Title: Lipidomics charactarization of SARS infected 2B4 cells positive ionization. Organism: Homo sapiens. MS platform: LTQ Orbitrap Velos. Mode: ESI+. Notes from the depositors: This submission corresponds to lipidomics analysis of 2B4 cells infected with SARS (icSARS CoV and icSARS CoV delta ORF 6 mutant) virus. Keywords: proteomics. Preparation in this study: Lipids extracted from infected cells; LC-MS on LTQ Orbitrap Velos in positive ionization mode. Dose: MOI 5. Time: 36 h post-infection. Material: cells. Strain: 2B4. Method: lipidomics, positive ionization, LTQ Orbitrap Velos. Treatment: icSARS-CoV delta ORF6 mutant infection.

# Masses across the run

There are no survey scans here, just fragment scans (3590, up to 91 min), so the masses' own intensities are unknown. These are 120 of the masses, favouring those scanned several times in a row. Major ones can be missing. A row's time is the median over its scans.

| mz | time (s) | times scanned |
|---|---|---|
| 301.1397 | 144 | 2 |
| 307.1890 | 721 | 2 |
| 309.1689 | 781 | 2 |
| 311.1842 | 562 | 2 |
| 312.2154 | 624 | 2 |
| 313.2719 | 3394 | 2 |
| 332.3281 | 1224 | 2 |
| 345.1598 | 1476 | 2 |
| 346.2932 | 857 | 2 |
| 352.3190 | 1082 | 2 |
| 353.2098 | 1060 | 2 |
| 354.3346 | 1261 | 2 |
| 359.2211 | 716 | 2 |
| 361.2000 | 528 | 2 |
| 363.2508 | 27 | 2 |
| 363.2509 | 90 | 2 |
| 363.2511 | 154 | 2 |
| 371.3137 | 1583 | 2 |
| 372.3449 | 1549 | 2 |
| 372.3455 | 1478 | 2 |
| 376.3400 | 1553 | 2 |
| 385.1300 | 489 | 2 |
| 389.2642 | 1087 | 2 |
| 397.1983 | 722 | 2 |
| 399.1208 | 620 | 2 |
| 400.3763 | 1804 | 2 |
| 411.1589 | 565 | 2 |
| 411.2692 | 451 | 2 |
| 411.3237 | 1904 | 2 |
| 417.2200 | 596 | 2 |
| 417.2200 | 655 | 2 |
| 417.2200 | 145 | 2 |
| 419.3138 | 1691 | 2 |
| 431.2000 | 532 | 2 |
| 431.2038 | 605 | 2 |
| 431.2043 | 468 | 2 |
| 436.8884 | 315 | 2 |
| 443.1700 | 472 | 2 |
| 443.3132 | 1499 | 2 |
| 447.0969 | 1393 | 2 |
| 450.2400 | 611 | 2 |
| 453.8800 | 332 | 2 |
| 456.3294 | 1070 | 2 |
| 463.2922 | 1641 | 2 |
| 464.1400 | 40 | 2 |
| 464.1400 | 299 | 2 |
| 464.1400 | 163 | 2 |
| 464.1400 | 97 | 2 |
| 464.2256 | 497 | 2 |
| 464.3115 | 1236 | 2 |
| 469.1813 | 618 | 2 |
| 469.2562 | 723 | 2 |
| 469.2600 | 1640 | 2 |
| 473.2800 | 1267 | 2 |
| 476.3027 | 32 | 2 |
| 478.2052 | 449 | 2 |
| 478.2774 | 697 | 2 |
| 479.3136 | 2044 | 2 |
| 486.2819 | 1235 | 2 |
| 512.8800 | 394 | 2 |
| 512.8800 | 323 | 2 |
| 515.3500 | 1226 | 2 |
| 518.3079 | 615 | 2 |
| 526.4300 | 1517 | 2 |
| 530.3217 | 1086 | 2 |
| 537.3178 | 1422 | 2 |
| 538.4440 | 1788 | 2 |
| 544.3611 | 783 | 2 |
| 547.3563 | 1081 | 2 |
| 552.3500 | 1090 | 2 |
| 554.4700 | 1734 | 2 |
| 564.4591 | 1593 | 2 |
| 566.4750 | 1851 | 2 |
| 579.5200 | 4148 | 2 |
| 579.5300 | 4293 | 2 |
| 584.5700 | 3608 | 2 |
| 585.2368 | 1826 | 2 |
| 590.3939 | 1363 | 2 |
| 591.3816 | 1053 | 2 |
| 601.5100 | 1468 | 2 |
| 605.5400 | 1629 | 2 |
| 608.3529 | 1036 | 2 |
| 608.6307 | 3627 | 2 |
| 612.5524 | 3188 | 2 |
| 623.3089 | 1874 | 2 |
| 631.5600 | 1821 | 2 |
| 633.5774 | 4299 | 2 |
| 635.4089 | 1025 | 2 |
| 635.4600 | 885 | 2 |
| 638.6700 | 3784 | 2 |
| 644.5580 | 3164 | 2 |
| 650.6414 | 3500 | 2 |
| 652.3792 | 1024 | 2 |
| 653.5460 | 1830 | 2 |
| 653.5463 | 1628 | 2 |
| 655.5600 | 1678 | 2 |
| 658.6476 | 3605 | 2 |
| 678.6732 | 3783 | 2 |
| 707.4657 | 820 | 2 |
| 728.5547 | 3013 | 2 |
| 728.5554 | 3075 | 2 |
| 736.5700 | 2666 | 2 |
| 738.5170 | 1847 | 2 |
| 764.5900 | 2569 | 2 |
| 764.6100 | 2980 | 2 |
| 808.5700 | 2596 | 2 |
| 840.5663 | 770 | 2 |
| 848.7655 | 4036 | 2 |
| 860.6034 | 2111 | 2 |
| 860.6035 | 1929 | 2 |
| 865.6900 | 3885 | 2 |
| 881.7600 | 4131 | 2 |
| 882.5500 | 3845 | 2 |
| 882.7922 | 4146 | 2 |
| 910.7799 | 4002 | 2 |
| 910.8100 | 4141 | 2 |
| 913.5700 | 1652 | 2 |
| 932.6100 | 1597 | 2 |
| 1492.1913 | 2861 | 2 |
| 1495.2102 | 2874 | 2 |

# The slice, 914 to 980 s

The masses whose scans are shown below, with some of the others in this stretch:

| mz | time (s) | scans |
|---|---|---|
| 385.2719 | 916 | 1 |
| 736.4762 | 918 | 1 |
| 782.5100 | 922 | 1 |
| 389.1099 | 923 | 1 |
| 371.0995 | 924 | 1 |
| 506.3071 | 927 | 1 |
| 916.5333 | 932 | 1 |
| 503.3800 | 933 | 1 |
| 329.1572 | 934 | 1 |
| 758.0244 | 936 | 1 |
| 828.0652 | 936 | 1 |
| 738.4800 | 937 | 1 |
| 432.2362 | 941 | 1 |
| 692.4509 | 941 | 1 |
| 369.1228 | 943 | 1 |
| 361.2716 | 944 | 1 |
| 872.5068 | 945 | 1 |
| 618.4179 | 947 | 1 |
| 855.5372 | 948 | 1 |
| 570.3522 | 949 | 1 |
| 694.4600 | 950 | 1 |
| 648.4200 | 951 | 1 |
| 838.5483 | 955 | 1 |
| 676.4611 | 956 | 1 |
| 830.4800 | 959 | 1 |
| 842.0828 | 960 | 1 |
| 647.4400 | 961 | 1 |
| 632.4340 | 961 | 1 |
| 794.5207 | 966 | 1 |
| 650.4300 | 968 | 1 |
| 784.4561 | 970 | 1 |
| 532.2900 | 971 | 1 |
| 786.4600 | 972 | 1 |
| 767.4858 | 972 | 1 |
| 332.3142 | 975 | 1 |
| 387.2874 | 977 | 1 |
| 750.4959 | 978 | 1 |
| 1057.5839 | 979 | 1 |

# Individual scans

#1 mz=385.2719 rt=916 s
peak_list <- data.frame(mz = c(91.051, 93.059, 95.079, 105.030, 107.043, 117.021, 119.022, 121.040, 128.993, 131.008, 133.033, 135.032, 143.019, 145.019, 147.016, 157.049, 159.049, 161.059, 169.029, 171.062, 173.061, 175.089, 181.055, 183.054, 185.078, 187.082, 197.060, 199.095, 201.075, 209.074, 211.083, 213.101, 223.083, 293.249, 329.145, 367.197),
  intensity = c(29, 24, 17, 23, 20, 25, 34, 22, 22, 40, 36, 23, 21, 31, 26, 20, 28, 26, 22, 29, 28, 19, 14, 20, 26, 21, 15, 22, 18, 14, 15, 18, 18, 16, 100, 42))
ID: Tentative composition C25H37O3+. This scan alone may not settle the call. Much of the strong signal is not assigned to this ion.

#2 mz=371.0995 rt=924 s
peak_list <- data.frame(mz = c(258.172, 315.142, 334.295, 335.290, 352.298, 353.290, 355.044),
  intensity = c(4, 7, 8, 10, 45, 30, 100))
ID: Reads as siloxane background ion. This scan alone may not settle the call. Estimated probability 0.93.

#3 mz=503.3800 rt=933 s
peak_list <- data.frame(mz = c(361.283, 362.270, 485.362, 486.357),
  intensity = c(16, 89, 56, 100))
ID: Tentative composition C30H51N2O4+. This scan alone may not settle the call.

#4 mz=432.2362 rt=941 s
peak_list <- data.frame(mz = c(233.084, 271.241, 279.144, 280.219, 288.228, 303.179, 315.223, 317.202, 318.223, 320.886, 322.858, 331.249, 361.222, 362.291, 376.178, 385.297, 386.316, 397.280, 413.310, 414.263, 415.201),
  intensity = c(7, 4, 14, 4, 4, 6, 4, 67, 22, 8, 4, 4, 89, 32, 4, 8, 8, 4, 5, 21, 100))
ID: Tentative composition C24H34NO6+. This scan alone may not settle the call.

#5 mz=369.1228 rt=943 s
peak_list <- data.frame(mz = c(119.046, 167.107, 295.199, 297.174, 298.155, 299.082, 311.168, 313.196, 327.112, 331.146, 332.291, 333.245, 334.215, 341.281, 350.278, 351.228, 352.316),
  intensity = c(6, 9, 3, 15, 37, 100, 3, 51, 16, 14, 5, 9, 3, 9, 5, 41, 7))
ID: Ion formula C21H22O4P+; adduct and structure open. This scan alone may not settle the call.

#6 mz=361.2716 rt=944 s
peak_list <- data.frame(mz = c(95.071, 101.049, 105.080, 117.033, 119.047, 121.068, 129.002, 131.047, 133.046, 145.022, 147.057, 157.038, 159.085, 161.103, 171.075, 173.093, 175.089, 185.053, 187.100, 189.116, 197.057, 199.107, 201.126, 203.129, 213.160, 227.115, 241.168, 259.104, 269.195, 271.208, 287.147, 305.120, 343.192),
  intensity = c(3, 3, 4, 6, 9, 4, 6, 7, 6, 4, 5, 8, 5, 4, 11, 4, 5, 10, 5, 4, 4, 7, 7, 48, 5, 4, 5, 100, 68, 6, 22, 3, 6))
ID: Tentative composition C23H37O3+. This scan alone may not settle the call. Much of the strong signal is not assigned to this ion.

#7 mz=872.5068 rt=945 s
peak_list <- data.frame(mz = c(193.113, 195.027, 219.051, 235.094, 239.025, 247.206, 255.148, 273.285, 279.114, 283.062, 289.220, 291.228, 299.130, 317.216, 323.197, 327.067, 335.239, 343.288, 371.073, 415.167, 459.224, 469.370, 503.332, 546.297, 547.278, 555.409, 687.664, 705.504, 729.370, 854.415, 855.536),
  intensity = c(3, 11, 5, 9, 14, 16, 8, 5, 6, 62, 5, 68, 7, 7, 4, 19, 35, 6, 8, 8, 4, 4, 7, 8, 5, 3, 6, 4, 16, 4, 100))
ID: Tentative composition C48H74NO13+. This scan alone may not settle the call.

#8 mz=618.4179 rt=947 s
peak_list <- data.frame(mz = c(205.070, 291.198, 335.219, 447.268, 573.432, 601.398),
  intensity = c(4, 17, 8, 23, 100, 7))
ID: Ion formula C32H60NO10+; adduct and structure open. This scan alone may not settle the call. Much of the strong signal is not assigned to this ion.

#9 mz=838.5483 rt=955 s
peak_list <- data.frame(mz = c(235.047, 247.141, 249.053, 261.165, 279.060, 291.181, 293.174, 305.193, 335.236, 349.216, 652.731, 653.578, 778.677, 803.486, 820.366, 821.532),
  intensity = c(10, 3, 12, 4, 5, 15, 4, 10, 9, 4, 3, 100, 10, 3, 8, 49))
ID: Tentative composition C42H80NO15+. This scan alone may not settle the call.

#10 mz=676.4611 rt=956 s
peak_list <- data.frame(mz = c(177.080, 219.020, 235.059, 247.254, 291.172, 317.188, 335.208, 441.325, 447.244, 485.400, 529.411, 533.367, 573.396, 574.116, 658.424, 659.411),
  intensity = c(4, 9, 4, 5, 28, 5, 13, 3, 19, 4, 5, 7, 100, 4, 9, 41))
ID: C35H66NO11+; most likely C35H62O11 as [M+NH4]+. No structure assigned. This scan alone may not settle the call. Estimated probability 0.82.
Peak formulas, by exact mass:
- 573.396: C31H57O9+ loss of C4H9NO2
- 533.367: C28H53O9+ loss of C7H13NO2
- 447.244: C21H37NO9+•
- 335.208: C19H29NO4+•
- 317.188: C23H25O+
- 291.172: C21H23O+
Possible structures for C35H62O11 [M+NH4]+ (probability):
- 0.27 CCCCCCCCCc1ccc(OCCOCCOCCOCCOCCOCCOCCOCCOCCC(=O)OC)cc1
- 0.13 CCCCCCCCCc1ccc(OCCOCCOCCOCCOCCOCCOCCOCCOCCOC(C)=O)cc1
- 0.04 CCCCCCCCCc1ccc(OCCOCCOCCOCCOCCOCCOCCOCCOCCOCC=O)cc1
- 0.56 none of these

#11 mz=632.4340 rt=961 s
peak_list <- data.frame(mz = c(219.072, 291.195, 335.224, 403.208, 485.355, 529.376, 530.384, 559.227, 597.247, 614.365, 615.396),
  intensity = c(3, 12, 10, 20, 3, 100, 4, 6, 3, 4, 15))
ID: Tentative composition C33H62NO10+. This scan alone may not settle the call.

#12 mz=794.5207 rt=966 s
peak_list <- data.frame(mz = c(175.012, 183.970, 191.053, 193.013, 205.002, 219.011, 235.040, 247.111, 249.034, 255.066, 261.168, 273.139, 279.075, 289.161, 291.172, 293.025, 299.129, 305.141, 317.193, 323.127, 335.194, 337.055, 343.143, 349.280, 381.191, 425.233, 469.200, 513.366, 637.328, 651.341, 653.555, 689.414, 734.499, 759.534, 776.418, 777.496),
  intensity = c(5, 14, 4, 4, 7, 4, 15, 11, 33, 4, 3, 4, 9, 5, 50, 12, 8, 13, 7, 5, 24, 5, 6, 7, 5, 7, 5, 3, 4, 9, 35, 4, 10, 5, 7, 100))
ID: Tentative composition C40H76NO14+. This scan alone may not settle the call. Estimated probability 0.90.
Peak formulas, by exact mass:
- 777.496: C40H73O14+ loss of NH3
- 734.499: C38H72NO12+ loss of C2H4O2
- 337.055: C15H13O9+
- 323.127: C20H19O4+
- 317.193: C16H29O6+
- 305.141: C20H19NO2+•
- 291.172: C21H23O+
- 247.111: C18H15O+

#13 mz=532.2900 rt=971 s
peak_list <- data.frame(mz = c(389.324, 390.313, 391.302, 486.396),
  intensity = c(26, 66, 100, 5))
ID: Ranked ion formulas (unconfirmed): C26H46NO8S+ 0.10.

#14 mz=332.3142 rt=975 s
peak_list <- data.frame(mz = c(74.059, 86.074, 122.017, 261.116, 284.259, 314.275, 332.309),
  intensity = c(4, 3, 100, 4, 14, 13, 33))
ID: Tentative composition C19H42NO3+. This scan alone may not settle the call. Much of the strong signal is not assigned to this ion.

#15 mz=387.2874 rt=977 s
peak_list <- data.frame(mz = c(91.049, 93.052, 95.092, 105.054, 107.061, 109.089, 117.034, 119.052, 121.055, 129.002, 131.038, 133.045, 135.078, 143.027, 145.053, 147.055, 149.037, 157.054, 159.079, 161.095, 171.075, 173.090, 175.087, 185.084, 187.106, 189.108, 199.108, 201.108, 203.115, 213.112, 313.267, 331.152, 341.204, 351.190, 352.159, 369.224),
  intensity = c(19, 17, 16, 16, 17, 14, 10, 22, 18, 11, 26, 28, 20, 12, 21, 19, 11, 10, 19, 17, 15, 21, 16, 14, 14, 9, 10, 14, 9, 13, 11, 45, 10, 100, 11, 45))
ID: Tentative composition C25H39O3+. Much of the strong signal is not assigned to this ion.

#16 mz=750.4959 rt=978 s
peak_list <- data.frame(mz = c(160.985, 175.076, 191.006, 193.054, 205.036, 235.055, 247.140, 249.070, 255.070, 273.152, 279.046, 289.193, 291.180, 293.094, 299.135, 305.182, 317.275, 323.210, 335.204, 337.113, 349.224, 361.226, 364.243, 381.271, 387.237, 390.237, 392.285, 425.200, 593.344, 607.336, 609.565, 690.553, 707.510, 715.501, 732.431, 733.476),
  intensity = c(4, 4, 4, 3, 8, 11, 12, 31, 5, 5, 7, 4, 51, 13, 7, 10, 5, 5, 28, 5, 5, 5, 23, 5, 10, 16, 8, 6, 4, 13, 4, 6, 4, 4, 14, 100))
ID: Ion formula C38H72NO13+; adduct and structure open. This scan alone may not settle the call.

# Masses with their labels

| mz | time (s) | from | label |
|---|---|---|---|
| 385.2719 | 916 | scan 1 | tentatively C25H37O3+ (the spectrum may be mixed) |
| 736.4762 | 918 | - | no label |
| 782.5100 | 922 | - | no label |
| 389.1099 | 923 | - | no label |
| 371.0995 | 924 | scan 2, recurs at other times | probably a siloxane background ion (perhaps background, or a peak's tail) |
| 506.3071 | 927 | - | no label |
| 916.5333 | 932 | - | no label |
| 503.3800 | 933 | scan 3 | tentatively C30H51N2O4+ |
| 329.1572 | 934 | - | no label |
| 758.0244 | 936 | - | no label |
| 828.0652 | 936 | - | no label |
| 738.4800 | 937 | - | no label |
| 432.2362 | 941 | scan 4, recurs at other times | tentatively C24H34NO6+ (perhaps background, or a peak's tail) |
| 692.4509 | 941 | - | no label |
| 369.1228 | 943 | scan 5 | probably C21H22O4P+ |
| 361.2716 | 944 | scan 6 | tentatively C23H37O3+ (the spectrum may be mixed) |
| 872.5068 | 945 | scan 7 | tentatively C48H74NO13+ |
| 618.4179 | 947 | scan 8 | probably C32H60NO10+ (the spectrum may be mixed) |
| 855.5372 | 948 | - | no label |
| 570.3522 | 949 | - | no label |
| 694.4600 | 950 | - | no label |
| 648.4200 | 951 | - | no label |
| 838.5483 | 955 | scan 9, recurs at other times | tentatively C42H80NO15+ (perhaps background, or a peak's tail) |
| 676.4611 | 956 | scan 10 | probably C35H62O11 [M+NH4]+ |
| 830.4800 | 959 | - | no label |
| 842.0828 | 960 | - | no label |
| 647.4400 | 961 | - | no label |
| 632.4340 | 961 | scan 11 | tentatively C33H62NO10+ |
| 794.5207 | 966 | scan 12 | tentatively C40H76NO14+ |
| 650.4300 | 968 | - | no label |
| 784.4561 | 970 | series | probably a PEG-type polymer or detergent, in a series 44.026 Da apart in neutral mass |
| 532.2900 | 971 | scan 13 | no label |
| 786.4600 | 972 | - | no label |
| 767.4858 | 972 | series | probably a PEG-type polymer or detergent, in a series 44.026 Da apart in neutral mass |
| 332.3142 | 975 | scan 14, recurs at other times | tentatively C19H42NO3+ (the spectrum may be mixed) (perhaps background, or a peak's tail) |
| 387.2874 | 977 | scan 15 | tentatively C25H39O3+ (the spectrum may be mixed) |
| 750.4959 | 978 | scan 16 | probably C38H72NO13+ |
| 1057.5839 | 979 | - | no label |